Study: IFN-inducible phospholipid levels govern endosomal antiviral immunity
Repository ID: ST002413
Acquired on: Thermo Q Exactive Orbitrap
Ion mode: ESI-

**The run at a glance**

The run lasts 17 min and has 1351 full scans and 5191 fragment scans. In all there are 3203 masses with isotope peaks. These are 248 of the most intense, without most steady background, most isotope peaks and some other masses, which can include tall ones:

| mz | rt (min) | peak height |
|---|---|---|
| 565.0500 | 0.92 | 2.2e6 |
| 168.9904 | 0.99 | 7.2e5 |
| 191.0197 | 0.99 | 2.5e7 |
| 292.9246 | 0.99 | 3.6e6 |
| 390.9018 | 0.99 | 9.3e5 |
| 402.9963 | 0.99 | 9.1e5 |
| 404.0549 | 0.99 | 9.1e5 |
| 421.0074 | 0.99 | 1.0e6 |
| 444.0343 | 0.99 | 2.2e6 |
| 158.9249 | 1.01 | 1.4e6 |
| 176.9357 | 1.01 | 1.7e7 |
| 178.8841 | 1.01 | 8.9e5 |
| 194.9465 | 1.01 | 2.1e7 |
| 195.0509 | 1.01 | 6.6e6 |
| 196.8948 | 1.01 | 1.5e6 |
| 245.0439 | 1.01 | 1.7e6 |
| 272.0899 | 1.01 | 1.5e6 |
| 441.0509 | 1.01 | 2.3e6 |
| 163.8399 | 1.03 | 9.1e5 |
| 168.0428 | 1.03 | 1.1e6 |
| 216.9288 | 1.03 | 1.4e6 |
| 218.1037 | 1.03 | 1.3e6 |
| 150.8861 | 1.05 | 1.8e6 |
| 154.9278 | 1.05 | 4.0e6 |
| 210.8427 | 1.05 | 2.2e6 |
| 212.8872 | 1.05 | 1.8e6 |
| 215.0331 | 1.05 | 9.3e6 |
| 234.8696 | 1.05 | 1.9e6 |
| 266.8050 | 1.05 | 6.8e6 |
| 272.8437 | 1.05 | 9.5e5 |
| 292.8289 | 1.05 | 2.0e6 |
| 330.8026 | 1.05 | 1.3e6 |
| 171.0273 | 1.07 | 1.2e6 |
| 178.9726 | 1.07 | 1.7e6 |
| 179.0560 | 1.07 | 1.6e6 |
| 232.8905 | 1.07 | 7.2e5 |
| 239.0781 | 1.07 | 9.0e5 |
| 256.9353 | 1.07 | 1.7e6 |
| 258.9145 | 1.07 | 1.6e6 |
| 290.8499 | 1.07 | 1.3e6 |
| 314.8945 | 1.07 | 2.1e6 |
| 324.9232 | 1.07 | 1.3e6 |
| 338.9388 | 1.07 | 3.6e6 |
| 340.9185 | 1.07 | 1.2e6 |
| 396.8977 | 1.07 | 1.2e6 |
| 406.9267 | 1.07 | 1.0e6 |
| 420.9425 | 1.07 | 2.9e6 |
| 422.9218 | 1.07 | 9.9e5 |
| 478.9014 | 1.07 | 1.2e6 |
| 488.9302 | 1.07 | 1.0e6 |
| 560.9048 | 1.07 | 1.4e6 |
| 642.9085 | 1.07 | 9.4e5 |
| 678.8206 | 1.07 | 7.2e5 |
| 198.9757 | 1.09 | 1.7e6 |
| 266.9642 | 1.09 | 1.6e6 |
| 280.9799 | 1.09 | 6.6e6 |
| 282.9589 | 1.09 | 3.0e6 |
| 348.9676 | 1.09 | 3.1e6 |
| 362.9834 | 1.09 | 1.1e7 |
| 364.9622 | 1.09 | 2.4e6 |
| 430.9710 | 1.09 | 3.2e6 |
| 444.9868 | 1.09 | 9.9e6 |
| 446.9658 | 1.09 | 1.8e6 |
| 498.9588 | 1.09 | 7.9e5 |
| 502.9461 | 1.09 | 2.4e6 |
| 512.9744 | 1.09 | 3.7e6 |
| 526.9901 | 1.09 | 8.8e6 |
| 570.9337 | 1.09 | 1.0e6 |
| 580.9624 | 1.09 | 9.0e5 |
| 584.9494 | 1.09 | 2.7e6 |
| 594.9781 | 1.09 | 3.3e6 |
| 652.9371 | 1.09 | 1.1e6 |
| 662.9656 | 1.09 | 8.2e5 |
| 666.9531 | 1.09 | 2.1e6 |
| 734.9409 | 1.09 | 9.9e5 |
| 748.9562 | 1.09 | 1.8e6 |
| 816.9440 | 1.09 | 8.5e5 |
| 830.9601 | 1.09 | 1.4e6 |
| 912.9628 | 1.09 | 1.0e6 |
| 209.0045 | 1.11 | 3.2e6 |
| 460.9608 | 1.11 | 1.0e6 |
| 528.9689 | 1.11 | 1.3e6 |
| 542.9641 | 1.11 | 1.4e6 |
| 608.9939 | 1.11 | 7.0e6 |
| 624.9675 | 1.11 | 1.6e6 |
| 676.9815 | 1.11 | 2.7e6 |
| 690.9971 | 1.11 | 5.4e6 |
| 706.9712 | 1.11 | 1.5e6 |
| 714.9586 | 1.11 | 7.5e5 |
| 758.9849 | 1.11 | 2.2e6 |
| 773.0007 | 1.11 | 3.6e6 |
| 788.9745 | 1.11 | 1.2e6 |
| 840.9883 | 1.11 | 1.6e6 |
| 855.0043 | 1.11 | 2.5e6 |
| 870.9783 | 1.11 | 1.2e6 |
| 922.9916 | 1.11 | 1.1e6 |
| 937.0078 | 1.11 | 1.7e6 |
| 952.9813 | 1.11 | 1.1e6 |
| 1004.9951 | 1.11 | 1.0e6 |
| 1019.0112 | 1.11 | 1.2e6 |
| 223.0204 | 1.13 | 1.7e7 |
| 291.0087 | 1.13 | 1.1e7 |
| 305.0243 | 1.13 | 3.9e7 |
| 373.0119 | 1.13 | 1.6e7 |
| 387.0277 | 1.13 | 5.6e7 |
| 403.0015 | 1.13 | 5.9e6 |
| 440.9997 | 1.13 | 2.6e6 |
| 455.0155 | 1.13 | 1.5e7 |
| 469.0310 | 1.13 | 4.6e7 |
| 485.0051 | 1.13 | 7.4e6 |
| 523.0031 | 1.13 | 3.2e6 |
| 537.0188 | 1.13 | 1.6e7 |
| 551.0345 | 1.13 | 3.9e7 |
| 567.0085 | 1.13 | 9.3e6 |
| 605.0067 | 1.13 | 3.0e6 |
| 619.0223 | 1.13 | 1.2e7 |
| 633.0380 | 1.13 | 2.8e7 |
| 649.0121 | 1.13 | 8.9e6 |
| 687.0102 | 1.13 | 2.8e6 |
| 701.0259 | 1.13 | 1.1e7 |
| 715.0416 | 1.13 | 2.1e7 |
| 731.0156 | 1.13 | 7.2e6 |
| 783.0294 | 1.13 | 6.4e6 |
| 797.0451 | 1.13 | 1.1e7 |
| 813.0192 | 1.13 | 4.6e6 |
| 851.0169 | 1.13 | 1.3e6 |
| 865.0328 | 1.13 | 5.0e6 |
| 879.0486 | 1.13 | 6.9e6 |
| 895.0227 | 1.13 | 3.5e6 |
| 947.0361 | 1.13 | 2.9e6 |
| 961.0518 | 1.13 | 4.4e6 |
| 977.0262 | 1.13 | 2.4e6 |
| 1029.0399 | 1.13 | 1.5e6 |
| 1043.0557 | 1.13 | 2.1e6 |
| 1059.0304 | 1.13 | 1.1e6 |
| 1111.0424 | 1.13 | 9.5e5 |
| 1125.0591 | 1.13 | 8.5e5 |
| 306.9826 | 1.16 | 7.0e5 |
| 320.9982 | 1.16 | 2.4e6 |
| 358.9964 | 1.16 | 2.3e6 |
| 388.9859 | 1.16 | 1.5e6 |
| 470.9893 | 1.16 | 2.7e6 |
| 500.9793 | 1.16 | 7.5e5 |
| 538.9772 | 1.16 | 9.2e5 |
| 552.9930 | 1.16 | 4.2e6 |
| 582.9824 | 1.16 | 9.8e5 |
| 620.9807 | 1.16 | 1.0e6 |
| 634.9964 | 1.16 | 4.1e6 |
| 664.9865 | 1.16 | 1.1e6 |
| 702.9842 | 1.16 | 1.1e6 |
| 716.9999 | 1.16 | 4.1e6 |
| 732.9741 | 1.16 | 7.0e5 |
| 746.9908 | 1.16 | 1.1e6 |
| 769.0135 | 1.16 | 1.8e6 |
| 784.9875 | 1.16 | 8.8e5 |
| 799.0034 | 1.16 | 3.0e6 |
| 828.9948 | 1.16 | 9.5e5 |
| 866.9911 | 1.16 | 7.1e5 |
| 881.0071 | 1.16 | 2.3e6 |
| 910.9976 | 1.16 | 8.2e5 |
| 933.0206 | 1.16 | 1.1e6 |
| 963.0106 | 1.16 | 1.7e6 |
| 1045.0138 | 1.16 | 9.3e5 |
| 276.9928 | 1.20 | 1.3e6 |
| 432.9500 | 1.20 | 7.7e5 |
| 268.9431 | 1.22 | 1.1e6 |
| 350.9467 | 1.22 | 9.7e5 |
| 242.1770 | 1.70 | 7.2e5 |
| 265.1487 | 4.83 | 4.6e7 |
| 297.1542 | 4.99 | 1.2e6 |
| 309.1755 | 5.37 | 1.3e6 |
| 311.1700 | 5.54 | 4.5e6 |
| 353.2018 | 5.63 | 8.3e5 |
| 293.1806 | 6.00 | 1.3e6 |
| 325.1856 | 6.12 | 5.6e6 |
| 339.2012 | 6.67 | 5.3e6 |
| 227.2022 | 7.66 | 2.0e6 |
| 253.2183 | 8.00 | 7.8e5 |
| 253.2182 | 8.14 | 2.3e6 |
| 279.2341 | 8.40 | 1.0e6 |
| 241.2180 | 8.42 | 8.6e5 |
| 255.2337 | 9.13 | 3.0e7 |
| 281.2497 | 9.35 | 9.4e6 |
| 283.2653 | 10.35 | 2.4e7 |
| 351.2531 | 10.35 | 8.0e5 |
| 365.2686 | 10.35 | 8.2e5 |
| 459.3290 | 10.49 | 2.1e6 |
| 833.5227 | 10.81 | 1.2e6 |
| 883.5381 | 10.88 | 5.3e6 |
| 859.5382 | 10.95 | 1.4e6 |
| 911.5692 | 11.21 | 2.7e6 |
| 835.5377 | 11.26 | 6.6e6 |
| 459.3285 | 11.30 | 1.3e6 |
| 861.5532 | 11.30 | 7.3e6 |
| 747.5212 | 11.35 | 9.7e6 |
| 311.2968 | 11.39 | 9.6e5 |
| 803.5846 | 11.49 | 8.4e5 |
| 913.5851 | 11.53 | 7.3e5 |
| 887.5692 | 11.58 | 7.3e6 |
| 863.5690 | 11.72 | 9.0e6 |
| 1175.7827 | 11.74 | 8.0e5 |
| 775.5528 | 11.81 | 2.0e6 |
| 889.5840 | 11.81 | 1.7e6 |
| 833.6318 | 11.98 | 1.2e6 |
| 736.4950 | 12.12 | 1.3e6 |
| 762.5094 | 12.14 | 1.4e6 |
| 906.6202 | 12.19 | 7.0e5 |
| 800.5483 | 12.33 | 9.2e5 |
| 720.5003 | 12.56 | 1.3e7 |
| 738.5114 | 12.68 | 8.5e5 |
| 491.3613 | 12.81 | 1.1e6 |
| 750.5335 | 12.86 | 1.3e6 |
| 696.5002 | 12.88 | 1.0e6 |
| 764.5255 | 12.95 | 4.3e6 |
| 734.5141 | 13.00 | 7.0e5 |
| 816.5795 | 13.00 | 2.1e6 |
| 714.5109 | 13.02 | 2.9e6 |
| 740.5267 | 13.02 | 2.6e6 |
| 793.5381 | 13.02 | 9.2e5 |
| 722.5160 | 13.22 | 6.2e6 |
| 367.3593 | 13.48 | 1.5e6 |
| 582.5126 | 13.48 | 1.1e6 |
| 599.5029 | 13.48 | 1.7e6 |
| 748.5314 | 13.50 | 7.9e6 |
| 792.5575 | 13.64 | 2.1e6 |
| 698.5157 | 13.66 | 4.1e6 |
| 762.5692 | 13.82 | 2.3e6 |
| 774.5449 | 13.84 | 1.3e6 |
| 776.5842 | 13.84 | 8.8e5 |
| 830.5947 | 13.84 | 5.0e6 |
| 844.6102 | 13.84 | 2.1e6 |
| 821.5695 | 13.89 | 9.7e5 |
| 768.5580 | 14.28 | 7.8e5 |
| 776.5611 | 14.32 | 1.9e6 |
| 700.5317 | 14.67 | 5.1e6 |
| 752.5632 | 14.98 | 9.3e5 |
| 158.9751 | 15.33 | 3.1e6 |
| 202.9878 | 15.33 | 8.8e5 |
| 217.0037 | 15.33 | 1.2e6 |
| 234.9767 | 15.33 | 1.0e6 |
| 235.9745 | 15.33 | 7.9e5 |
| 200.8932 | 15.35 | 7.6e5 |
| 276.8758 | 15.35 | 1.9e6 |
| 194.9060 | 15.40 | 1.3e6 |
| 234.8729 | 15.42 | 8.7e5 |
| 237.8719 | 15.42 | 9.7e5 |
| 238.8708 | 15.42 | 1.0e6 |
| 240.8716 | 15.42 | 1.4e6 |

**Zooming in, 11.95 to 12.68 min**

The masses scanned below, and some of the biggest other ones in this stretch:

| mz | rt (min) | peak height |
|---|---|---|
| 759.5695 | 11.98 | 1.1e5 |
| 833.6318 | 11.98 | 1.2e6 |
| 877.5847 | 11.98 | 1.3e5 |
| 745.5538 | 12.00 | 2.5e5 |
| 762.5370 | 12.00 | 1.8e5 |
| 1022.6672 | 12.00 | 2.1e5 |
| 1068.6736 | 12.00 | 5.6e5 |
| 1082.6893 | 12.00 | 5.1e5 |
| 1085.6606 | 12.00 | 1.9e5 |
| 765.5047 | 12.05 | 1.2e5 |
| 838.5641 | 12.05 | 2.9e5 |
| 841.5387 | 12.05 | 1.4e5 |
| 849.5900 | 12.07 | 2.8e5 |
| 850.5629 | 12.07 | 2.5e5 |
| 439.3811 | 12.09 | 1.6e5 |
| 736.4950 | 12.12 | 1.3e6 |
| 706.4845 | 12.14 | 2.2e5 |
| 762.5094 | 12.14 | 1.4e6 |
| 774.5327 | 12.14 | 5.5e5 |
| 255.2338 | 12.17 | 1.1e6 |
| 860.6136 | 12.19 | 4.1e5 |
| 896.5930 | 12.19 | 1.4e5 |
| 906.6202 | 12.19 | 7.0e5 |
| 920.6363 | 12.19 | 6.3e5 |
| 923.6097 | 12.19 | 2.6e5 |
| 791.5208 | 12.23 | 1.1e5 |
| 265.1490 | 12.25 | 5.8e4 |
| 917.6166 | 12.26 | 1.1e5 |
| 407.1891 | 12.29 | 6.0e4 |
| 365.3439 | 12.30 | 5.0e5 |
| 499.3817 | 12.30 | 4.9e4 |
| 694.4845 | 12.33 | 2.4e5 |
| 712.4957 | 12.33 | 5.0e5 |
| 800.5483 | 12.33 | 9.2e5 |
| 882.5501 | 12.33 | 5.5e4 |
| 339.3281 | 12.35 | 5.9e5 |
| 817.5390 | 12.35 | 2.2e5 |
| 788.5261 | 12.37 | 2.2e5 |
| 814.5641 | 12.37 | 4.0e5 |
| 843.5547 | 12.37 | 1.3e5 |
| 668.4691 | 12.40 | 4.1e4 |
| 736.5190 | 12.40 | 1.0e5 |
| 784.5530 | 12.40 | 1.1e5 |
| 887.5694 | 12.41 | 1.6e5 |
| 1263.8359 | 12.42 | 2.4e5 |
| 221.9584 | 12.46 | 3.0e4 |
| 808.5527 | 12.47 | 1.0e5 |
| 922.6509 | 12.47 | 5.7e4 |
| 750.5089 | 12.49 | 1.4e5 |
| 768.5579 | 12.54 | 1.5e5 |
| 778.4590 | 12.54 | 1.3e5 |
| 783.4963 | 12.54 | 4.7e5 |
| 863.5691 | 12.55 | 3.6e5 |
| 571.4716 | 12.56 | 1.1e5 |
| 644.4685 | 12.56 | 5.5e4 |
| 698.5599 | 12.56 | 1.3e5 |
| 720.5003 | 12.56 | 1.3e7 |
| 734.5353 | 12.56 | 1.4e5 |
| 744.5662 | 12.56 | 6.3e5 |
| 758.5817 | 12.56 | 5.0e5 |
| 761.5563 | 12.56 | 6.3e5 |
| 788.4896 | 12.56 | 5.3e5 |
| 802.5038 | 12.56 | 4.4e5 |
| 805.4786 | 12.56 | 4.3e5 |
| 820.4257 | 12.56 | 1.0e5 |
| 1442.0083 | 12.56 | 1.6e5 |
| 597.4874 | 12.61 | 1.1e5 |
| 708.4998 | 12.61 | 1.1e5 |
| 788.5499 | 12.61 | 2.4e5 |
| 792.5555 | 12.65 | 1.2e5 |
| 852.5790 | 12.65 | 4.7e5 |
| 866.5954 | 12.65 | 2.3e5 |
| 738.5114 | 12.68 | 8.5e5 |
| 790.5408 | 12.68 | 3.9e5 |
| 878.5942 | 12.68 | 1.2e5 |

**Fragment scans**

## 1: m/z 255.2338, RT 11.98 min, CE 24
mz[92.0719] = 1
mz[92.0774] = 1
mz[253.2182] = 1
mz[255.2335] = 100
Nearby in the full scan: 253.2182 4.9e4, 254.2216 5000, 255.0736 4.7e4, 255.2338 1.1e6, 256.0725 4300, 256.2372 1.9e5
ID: Best ion formula, uncertain: C16H31O2-. Possibly formed in the source.

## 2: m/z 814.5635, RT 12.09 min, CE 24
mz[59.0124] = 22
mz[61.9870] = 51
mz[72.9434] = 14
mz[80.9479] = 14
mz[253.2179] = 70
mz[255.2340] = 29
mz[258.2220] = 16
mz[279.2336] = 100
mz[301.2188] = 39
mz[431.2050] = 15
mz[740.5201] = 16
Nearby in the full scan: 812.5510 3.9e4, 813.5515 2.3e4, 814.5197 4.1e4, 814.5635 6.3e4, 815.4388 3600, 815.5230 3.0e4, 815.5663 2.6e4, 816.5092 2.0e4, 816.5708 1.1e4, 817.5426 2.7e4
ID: Best ion formula, uncertain: C44H81NO10P-. Estimated probability 0.79.
Peak formulas, by exact mass:
431.2050 = C17H36O10P-
301.2188 = C20H29O2-
279.2336 = C18H31O2-
255.2340 = C16H31O2-
253.2179 = C16H29O2-

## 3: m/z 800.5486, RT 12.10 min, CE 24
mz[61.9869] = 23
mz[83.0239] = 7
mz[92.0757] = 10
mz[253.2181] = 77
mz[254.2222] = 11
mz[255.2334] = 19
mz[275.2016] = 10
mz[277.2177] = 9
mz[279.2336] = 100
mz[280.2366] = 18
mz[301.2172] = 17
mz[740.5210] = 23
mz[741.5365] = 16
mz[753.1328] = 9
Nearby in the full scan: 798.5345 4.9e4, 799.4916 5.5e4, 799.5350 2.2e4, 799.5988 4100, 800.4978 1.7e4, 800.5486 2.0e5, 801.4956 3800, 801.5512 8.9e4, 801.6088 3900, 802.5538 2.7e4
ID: Elutes with scan 2, and together they fit one molecule, C42H78NO8P, as [M+CH3COO]- there and [M+HCOO]- here. Lipid: PC 16:1_18:2 (C42H78NO8P, [M+HCOO]-).
Peak formulas, by exact mass:
301.2172 = C20H29O2-
279.2336 = C18H31O2-
277.2177 = C18H29O2-
275.2016 = C18H27O2-
255.2334 = C16H31O2-
253.2181 = C16H29O2-

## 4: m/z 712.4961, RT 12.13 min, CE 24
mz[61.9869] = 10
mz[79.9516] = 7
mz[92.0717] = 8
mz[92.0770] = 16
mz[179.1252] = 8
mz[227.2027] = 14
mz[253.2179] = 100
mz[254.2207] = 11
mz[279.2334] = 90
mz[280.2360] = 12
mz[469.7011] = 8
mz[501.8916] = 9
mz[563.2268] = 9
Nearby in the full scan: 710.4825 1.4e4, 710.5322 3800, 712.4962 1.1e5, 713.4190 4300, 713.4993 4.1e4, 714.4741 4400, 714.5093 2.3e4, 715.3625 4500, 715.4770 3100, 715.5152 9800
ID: Likely formula C39H72NO8P ([M-H]-, ion C39H71NO8P-). Estimated probability 0.93. Class: Glycerophospholipids.
Peak formulas, by exact mass:
279.2334 = C18H31O2-
253.2179 = C16H29O2-
227.2027 = C14H27O2-
92.0717 = C3H10NO2-

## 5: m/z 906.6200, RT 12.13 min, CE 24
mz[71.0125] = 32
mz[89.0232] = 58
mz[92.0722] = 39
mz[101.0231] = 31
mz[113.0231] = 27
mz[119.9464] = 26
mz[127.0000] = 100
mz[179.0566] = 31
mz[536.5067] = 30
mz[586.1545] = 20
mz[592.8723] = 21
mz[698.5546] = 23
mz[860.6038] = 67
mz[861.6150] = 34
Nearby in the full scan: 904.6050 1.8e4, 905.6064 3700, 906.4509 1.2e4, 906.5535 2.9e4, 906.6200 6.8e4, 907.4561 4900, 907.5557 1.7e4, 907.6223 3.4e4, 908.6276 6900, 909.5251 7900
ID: Best ion formula, uncertain: C47H88NO15-.

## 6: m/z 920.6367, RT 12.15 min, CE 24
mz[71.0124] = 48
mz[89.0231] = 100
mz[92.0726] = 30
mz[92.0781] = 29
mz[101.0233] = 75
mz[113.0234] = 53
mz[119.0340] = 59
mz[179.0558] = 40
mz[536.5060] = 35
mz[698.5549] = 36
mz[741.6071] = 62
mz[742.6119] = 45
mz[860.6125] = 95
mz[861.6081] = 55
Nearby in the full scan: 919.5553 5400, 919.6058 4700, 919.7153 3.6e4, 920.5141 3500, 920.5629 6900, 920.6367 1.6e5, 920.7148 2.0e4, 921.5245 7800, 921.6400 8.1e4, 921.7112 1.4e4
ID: Likely formula C46H87NO13 ([M+CH3COO]-, ion C48H90NO15-).

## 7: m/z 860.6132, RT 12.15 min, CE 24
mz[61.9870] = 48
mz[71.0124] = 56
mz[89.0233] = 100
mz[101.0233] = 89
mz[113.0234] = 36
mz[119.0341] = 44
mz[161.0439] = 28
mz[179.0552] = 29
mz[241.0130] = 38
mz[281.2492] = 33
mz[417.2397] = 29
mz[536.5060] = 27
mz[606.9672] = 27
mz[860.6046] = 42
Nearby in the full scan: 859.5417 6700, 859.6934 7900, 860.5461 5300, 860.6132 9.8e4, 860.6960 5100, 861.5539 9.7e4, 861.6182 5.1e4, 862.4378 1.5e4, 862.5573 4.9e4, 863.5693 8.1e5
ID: Comes out with scan 6, and the two masses fit one molecule, C46H87NO13, as [M+CH3COO]- there and [M-H]- here. That would make the ion C46H86NO13-.

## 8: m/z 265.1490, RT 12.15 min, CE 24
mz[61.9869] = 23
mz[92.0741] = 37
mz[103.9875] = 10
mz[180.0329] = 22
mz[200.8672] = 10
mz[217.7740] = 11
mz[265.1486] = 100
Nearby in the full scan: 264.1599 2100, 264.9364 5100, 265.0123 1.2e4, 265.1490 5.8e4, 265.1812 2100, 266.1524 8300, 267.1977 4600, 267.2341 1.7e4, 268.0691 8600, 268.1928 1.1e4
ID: Best ion formula, uncertain: C12H25O4S-.

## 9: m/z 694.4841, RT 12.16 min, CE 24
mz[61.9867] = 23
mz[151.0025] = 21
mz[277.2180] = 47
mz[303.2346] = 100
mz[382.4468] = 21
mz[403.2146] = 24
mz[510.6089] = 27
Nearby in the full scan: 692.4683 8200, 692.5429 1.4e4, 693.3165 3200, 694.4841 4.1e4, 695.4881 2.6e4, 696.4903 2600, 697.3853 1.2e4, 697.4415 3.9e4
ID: Ion formula C39H69NO7P-; adduct and structure open. Estimated probability 0.93. Class: Glycerophospholipids. Another ion of the same compound would help confirm this.
Peak formulas, by exact mass:
403.2146 = C19H34NO6P-•
277.2180 = C18H29O2-

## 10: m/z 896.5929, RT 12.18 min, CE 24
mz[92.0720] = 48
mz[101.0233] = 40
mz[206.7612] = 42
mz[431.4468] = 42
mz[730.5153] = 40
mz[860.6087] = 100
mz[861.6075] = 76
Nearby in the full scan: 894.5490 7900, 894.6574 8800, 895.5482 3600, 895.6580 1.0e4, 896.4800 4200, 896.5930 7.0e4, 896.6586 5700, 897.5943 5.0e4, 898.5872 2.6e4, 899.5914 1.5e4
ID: Appears at about the same time as scan 6, and the two masses fit one molecule, C46H87NO13, as [M+CH3COO]- there and [M+Cl]- here. The ion is then C46H87ClNO13-.

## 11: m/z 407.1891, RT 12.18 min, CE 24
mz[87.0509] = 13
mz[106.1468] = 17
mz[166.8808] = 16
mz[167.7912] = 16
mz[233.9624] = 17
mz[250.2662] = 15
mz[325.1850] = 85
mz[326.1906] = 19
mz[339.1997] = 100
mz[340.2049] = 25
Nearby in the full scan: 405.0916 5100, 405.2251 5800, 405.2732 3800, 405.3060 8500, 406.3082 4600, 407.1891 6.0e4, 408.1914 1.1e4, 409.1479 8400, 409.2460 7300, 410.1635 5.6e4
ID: Best ion formula, uncertain: C20H32NaO5S-. Another ion of the same compound would help confirm this. Estimated probability 0.65.
Peak formulas, by exact mass:
339.1997 = C19H31O3S- loss of CHNaO2
325.1850 = C18H29O3S- loss of C2H3NaO2

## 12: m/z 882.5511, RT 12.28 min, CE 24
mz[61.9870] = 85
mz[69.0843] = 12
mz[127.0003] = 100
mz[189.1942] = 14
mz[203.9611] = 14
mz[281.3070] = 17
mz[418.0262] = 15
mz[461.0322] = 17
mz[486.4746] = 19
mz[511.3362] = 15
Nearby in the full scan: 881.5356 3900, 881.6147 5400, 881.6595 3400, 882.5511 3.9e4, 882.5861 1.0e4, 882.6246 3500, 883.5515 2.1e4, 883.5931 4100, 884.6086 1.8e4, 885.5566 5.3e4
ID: Best ion formula, uncertain: C45H82NNaO12P-. Another ion of the same compound would help confirm this.

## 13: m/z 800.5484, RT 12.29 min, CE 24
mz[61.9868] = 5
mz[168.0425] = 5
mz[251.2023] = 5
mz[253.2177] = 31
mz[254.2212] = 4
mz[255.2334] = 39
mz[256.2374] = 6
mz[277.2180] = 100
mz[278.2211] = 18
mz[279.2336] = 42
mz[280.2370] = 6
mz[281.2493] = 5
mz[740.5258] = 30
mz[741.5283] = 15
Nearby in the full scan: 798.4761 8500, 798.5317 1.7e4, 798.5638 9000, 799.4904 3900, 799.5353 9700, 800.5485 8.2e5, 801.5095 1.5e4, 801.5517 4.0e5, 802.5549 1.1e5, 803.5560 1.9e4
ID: Elutes with scan 2, and the two masses fit one molecule, C42H78NO8P, as [M+CH3COO]- there and [M+HCOO]- here. Fragments are those of a phosphatidylcholine. Mass fits PC 34:3, C42H78NO8P, as [M+HCOO]-. Only the total of carbons and double bonds is known.
Peak formulas, by exact mass:
740.5258 = C41H75NO8P- loss of C2H4O2
281.2493 = C18H33O2-
279.2336 = C18H31O2-
277.2180 = C18H29O2-
255.2334 = C16H31O2-
253.2177 = C16H29O2-
251.2023 = C16H27O2-
168.0425 = C4H11NO4P-

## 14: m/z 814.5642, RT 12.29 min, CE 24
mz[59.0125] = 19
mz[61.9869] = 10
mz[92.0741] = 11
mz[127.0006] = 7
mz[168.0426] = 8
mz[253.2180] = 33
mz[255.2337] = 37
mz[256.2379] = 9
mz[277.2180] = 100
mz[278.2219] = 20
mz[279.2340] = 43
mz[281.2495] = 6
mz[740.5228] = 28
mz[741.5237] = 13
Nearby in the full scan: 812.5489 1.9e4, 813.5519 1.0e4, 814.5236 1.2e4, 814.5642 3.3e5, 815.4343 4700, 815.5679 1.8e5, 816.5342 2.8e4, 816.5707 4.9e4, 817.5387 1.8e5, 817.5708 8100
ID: phosphatidylcholine; PC 34:3; C42H78NO8P; [M+CH3COO]-.
Peak formulas, by exact mass:
281.2495 = C18H33O2-
279.2340 = C18H31O2-
277.2180 = C18H29O2-
255.2337 = C16H31O2-
253.2180 = C16H29O2-
168.0426 = C4H11NO4P-

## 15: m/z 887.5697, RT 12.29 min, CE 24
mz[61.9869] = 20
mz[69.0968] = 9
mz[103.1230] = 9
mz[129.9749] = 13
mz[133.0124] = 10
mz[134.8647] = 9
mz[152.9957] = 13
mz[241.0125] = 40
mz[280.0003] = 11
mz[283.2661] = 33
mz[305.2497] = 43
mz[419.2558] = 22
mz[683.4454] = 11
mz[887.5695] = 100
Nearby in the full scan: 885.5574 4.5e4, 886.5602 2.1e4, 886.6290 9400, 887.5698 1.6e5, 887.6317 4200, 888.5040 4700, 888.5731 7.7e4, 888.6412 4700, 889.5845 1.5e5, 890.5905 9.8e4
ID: Level 3: PI 18:0_20:3 | C47H85O13P | [M-H]-.
Peak formulas, by exact mass:
887.5695 = C47H84O13P- (precursor)
305.2497 = C20H33O2-
280.0003 = C8H9O9P-•
241.0125 = C6H10O8P-
152.9957 = C3H6O5P-

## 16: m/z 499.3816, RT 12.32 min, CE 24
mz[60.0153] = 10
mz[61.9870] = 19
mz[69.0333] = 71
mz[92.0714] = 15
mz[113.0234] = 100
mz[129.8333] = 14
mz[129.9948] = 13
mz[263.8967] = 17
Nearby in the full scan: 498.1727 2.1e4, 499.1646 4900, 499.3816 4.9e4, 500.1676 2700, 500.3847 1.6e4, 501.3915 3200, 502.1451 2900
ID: Best ion formula, uncertain: C32H51O4-. This scan alone may not settle the call.

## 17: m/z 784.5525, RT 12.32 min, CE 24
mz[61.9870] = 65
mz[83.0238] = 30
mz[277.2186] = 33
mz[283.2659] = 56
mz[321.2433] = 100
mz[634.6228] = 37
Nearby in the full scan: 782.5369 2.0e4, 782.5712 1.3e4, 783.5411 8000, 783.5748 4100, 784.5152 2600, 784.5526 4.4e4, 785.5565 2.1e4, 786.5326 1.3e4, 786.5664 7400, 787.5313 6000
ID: Best ion formula, uncertain: C43H79NO9P-.

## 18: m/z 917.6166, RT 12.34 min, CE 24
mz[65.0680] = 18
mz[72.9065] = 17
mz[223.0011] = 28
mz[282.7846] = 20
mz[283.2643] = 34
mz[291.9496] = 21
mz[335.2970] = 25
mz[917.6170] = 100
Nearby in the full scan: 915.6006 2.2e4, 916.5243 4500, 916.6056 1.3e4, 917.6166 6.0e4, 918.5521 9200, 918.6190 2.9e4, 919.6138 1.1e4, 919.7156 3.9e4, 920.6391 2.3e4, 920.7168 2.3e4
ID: Likely formula C49H91O13P ([M-H]-, ion C49H90O13P-). Estimated probability 0.72.
Peak formulas, by exact mass:
917.6170 = C49H90O13P- (precursor)
335.2970 = C22H39O2-
283.2643 = C18H35O2-
223.0011 = C6H8O7P-

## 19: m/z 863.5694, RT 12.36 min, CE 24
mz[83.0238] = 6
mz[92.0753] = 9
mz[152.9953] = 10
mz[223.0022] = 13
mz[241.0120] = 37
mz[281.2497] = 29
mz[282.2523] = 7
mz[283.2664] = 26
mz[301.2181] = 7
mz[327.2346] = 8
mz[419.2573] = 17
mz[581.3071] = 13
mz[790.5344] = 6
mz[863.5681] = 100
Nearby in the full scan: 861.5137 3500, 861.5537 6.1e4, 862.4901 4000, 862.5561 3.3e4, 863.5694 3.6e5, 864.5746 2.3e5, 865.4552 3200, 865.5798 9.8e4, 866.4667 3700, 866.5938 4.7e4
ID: Fragments are those of a phosphatidylinositol. Mass fits PI 18:0_18:1, C45H85O13P, as [M-H]-. Double-bond positions are not determined.
Peak formulas, by exact mass:
863.5681 = C45H84O13P- (precursor)
419.2573 = C21H40O6P-
327.2346 = C22H31O2-
301.2181 = C20H29O2-
281.2497 = C18H33O2-
241.0120 = C6H10O8P-
223.0022 = C6H8O7P-
152.9953 = C3H6O5P-

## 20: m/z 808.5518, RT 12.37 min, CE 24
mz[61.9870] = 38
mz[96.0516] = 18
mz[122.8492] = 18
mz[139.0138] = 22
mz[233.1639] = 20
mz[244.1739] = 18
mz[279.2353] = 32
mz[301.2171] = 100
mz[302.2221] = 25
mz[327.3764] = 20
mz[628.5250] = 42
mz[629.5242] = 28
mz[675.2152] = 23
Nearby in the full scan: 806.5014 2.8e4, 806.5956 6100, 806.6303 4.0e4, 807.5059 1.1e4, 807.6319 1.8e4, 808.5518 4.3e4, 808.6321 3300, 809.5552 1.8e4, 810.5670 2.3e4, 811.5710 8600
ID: Best ion formula, uncertain: C45H79NO9P-. This scan alone may not settle the call.

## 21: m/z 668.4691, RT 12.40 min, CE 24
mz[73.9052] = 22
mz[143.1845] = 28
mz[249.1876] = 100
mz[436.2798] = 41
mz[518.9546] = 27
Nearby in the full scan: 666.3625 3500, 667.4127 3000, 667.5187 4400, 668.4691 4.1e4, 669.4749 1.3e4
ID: A weak lead: PE O-32:4, C37H68NO7P, [M-H]-.

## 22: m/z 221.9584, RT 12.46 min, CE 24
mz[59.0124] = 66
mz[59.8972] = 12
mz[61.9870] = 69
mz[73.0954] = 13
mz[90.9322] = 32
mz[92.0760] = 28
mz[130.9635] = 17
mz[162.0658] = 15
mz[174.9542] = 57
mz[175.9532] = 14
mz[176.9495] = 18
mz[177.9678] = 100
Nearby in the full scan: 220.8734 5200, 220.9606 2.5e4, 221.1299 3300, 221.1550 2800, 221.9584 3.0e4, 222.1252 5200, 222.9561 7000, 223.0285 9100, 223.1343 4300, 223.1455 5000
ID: Reads as inorganic or metal-containing ion. Estimated probability 0.80.

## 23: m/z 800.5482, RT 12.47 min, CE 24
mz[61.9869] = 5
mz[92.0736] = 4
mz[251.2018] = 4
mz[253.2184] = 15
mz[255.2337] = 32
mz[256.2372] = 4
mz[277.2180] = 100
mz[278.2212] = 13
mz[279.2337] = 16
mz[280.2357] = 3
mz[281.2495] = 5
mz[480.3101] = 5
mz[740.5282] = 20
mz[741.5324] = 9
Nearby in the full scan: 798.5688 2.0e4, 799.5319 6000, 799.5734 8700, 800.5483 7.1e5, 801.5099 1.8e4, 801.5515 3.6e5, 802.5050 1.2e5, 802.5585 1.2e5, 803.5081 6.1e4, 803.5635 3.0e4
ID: Elutes with scan 14, and the two masses fit one molecule, C42H78NO8P, as [M+CH3COO]- there and [M+HCOO]- here. PC 34:3, C42H78NO8P, [M+HCOO]-; phosphatidylcholine by its class-specific fragments.
Peak formulas, by exact mass:
480.3101 = C23H47NO7P-
281.2495 = C18H33O2-
279.2337 = C18H31O2-
277.2180 = C18H29O2-
255.2337 = C16H31O2-
253.2184 = C16H29O2-
251.2018 = C16H27O2-

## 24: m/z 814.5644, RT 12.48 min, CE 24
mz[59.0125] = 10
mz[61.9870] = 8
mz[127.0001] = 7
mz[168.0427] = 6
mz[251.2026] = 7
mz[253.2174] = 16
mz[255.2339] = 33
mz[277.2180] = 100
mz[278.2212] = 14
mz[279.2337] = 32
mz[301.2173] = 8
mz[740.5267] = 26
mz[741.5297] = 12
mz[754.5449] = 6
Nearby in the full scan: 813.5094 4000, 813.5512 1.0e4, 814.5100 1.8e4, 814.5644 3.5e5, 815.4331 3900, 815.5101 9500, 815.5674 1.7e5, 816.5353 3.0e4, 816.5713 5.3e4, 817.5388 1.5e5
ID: Ion formula C44H81NO10P-; adduct and structure open. Estimated probability 0.98. Class: Glycerophospholipids.
Peak formulas, by exact mass:
740.5267 = C41H75NO8P- loss of C3H6O2
301.2173 = C20H29O2-
279.2337 = C18H31O2-
277.2180 = C18H29O2-
255.2339 = C16H31O2-
253.2174 = C16H29O2-
251.2026 = C16H27O2-
168.0427 = C4H11NO4P-

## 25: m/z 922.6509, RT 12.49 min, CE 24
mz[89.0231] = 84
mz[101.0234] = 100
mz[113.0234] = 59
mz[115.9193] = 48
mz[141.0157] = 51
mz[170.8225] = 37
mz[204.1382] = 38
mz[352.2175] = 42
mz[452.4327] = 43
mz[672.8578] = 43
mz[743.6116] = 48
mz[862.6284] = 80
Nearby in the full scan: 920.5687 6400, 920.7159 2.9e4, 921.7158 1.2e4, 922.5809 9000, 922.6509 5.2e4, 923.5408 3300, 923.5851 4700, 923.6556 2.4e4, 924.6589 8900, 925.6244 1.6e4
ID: Best ion formula, uncertain: C48H92NO15-.

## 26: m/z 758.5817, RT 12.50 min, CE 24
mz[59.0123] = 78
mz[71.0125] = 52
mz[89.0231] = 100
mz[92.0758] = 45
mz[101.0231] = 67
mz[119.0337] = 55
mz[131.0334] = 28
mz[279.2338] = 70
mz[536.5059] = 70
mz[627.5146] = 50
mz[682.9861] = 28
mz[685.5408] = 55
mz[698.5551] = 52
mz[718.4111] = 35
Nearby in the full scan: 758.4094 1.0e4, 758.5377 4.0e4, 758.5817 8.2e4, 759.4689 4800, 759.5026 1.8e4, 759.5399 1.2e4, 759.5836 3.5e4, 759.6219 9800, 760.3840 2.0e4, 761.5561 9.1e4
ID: Best ion formula, uncertain: C42H80NO10-. Another ion of the same compound would help confirm this.

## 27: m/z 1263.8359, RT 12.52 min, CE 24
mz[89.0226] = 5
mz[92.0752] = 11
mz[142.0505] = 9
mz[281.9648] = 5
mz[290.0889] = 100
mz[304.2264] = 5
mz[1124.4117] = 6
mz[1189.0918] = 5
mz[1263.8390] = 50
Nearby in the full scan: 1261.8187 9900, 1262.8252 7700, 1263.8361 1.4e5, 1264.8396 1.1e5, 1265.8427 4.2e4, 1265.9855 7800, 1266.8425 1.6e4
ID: Likely formula C65H120N2O21 ([M-H]-, ion C65H119N2O21-). Estimated probability 0.94. Class: Sphingolipids.
Possible structures for C65H120N2O21 [M-H]- (probability):
GM3 d18:1/24:0, CCCCCCCCCCCCCC=CC(O)C(COC1OC(CO)C(OC2OC(CO)C(O)C(OC3(C(=O)O)CC(O)C(NC(C)=O)C(C(O)C(O)CO)O3)C2O)C(O)C1O)NC(=O)CCCCCCCCCCCCCCCCCCCCCCC (0.11)
GM3 d20:1/22:0, CCCCCCCCCCCCCCCC=CC(O)C(COC1OC(CO)C(OC2OC(CO)C(O)C(OC3(C(=O)O)CC(O)C(NC(C)=O)C(C(O)C(O)CO)O3)C2O)C(O)C1O)NC(=O)CCCCCCCCCCCCCCCCCCCCC (0.09)
none of these (0.80)
Peak formulas, by exact mass:
1263.8390 = C65H119N2O21- (precursor)
290.0889 = C11H16NO8-
142.0505 = C6H8NO3-

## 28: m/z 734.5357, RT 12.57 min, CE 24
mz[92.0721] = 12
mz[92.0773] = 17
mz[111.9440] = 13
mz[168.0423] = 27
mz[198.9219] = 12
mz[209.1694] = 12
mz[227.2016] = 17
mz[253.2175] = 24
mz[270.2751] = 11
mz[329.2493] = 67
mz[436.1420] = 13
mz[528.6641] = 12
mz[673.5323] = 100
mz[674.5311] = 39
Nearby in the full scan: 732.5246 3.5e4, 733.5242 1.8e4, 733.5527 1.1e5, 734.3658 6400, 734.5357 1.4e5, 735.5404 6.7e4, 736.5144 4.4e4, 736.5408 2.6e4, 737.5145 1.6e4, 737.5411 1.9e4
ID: Elutes with scan 26, and together they fit one molecule, C40H77NO8, as [M+CH3COO]- there and [M+Cl]- here. So this ion is probably C40H77ClNO8-.

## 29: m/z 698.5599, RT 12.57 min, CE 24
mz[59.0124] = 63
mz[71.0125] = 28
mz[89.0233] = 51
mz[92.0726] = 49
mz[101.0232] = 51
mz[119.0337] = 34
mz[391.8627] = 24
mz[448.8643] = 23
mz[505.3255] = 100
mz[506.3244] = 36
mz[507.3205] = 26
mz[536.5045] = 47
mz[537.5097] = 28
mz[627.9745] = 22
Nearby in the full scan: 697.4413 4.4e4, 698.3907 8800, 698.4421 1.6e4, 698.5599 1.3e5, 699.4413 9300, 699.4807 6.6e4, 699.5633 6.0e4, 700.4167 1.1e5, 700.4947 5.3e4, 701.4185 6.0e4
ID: Elutes with scan 26, and together they fit one molecule, C40H77NO8, as [M+CH3COO]- there and [M-H]- here. That would make the ion C40H76NO8-.

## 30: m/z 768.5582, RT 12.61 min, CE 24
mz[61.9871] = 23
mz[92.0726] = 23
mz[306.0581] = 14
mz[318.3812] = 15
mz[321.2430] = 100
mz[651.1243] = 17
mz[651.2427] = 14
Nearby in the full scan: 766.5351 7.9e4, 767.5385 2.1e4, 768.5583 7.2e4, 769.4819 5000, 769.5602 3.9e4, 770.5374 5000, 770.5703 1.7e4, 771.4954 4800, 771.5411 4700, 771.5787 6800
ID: Best ion formula, uncertain: C43H79NO8P-.

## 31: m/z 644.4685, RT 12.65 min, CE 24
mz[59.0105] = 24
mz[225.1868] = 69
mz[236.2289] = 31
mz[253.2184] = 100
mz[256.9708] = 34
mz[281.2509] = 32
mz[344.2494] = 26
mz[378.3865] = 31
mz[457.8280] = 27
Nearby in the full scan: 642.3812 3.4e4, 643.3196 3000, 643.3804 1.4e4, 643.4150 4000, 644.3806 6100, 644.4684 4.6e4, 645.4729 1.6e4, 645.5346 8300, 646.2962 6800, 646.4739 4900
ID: Likely the lipid PE O-30:2 (C35H68NO7P, [M-H]-). Estimated probability 0.72.
Peak formulas, by exact mass:
253.2184 = C16H29O2-
225.1868 = C14H25O2-

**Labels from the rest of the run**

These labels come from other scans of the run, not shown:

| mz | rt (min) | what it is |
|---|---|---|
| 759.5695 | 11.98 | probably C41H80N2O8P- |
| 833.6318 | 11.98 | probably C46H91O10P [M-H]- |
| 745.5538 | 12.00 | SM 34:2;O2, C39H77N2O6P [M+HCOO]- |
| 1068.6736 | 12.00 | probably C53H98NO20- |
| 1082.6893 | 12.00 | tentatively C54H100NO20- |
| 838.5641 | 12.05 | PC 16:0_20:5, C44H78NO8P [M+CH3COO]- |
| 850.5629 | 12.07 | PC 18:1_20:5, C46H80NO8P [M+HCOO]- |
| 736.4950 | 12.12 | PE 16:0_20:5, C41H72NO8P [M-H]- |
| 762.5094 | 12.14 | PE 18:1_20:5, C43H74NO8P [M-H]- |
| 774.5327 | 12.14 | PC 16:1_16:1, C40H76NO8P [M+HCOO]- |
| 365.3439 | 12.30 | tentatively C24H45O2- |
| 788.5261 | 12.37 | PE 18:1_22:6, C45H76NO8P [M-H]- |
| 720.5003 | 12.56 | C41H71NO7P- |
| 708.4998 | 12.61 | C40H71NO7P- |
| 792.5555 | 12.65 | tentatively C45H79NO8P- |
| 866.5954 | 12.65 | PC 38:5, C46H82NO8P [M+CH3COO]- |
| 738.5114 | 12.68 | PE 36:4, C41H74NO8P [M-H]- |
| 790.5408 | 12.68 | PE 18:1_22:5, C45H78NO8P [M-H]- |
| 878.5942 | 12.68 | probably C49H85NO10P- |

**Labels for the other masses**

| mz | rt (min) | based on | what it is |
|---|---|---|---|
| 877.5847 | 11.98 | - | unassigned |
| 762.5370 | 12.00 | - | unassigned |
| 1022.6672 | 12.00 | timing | probably [M-H]- of the molecule that gives 1068.6736 (C52H97NO18) |
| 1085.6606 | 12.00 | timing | probably [M+NO3]- of the molecule that gives 1068.6736 (C52H97NO18) |
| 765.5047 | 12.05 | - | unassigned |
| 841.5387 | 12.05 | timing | probably [M+NO3]- of the molecule that gives 838.5641 (PC 16:0_20:5) |
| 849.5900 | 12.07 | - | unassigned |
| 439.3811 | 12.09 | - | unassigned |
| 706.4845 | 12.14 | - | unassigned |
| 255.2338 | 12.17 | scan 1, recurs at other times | tentatively C16H31O2- (perhaps background, or a peak's tail) |
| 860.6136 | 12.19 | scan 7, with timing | probably [M-H]- of the molecule that gives 920.6363 (C46H87NO13) |
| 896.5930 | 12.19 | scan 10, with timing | probably [M+Cl]- of the molecule that gives 920.6363 (C46H87NO13) |
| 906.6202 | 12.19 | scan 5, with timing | probably [M+HCOO]- of the molecule that gives 920.6363 (C46H87NO13) |
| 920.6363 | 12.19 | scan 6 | probably C46H87NO13 [M+CH3COO]- |
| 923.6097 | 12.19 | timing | probably [M+NO3]- of the molecule that gives 920.6363 (C46H87NO13) |
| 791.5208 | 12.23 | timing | probably [M+NO3]- of the molecule that gives 774.5327 (PC 16:1_16:1) |
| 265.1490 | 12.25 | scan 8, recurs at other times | tentatively C12H25O4S- (perhaps background, or a peak's tail) |
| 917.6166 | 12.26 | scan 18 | probably C49H91O13P [M-H]- |
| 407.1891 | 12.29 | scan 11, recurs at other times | tentatively C20H32NaO5S- (perhaps background, or a peak's tail) |
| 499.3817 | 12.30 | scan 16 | tentatively C32H51O4- |
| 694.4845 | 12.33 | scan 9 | probably C39H69NO7P- |
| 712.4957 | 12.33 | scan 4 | probably C39H72NO8P [M-H]- |
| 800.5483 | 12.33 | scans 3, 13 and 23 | PC 16:1_18:2, C42H78NO8P [M+HCOO]- |
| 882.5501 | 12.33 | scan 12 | tentatively C45H82NNaO12P- |
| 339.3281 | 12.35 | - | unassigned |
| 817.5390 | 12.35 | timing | probably [M+NO3]- of the molecule that gives 800.5483 (PC 16:1_18:2) |
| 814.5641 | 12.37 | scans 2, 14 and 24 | PC 34:3, C42H78NO8P [M+CH3COO]- |
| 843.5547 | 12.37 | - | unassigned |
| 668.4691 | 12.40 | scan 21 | tentatively PE O-32:4, C37H68NO7P [M-H]- |
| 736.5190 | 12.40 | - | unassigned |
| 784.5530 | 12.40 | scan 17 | tentatively C43H79NO9P- |
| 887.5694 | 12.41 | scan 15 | PI 18:0_20:3, C47H85O13P [M-H]- |
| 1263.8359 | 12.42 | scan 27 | probably C65H120N2O21 [M-H]- |
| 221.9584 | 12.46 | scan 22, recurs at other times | probably an inorganic or metal-containing ion (perhaps background, or a peak's tail) |
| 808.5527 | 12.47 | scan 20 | tentatively C45H79NO9P- |
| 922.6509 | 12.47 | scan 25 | tentatively C48H92NO15- |
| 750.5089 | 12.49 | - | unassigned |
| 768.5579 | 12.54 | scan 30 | tentatively C43H79NO8P- |
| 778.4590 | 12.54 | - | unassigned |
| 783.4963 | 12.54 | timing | probably [M+NO3]- of the molecule that gives 720.5003 (C41H72NO7P) |
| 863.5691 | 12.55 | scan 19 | PI 18:0_18:1, C45H85O13P [M-H]- |
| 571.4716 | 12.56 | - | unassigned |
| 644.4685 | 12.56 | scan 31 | likely PE O-30:2, C35H68NO7P [M-H]- |
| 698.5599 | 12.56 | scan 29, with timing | probably [M-H]- of the molecule that gives 758.5817 (tentatively C40H77NO8) |
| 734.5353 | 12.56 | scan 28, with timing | probably [M+Cl]- of the molecule that gives 758.5817 (tentatively C40H77NO8) |
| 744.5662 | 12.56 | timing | probably [M+HCOO]- of the molecule that gives 758.5817 (tentatively C40H77NO8) |
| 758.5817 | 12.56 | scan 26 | tentatively C42H80NO10-, which with 698.5599, 744.5662, 734.5353 and 761.5563 fits [M+CH3COO]- of C40H77NO8 |
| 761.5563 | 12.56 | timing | probably [M+NO3]- of the molecule that gives 758.5817 (tentatively C40H77NO8) |
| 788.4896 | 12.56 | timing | probably [M-H+HCOONa]- of the molecule that gives 720.5003 (C41H72NO7P) |
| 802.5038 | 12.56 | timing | probably [M-H+CH3COONa]- of the molecule that gives 720.5003 (C41H72NO7P) |
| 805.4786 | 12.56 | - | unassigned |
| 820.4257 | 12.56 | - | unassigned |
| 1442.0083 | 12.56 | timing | probably [2M-H]- of the molecule that gives 720.5003 (C41H72NO7P) |
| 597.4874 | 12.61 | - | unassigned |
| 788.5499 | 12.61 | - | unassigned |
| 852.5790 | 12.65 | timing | probably [M+HCOO]- of the molecule that gives 866.5954 (PC 38:5) |

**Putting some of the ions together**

- At 12.00 min, 3 masses probably come from one molecule, C52H97NO18: 1068.6736 [M+HCOO]-, 1022.6672 [M-H]- and 1085.6606 [M+NO3]-.
- At 12.05 min, 2 masses probably come from one molecule, PC 16:0_20:5 (C44H78NO8P): 838.5641 [M+CH3COO]- and 841.5387 [M+NO3]-.
- At 12.14 min, 2 masses probably come from one molecule, PC 16:1_16:1 (C40H76NO8P): 774.5327 [M+HCOO]- and 791.5208 [M+NO3]-.
- At 12.19 min, 5 masses probably come from one molecule, C46H87NO13: 920.6363 [M+CH3COO]-, 860.6136 [M-H]-, 906.6202 [M+HCOO]-, 896.5930 [M+Cl]- and 923.6097 [M+NO3]-.
- At 12.33 min, 2 masses probably come from one molecule, PC 16:1_18:2 (C42H78NO8P): 800.5483 [M+HCOO]- and 817.5390 [M+NO3]-.
- At 12.56 min, 5 masses probably come from one molecule, C40H77NO8: 758.5817 [M+CH3COO]-, 698.5599 [M-H]-, 744.5662 [M+HCOO]-, 734.5353 [M+Cl]- and 761.5563 [M+NO3]-.
- At 12.56 min, 5 masses probably come from one molecule, C41H72NO7P: 720.5003 [M-H]-, 783.4963 [M+NO3]-, 788.4896 [M-H+HCOONa]-, 802.5038 [M-H+CH3COONa]- and 1442.0083 [2M-H]-.
- At 12.65 min, 2 masses probably come from one molecule, PC 38:5 (C46H82NO8P): 866.5954 [M+CH3COO]- and 852.5790 [M+HCOO]-.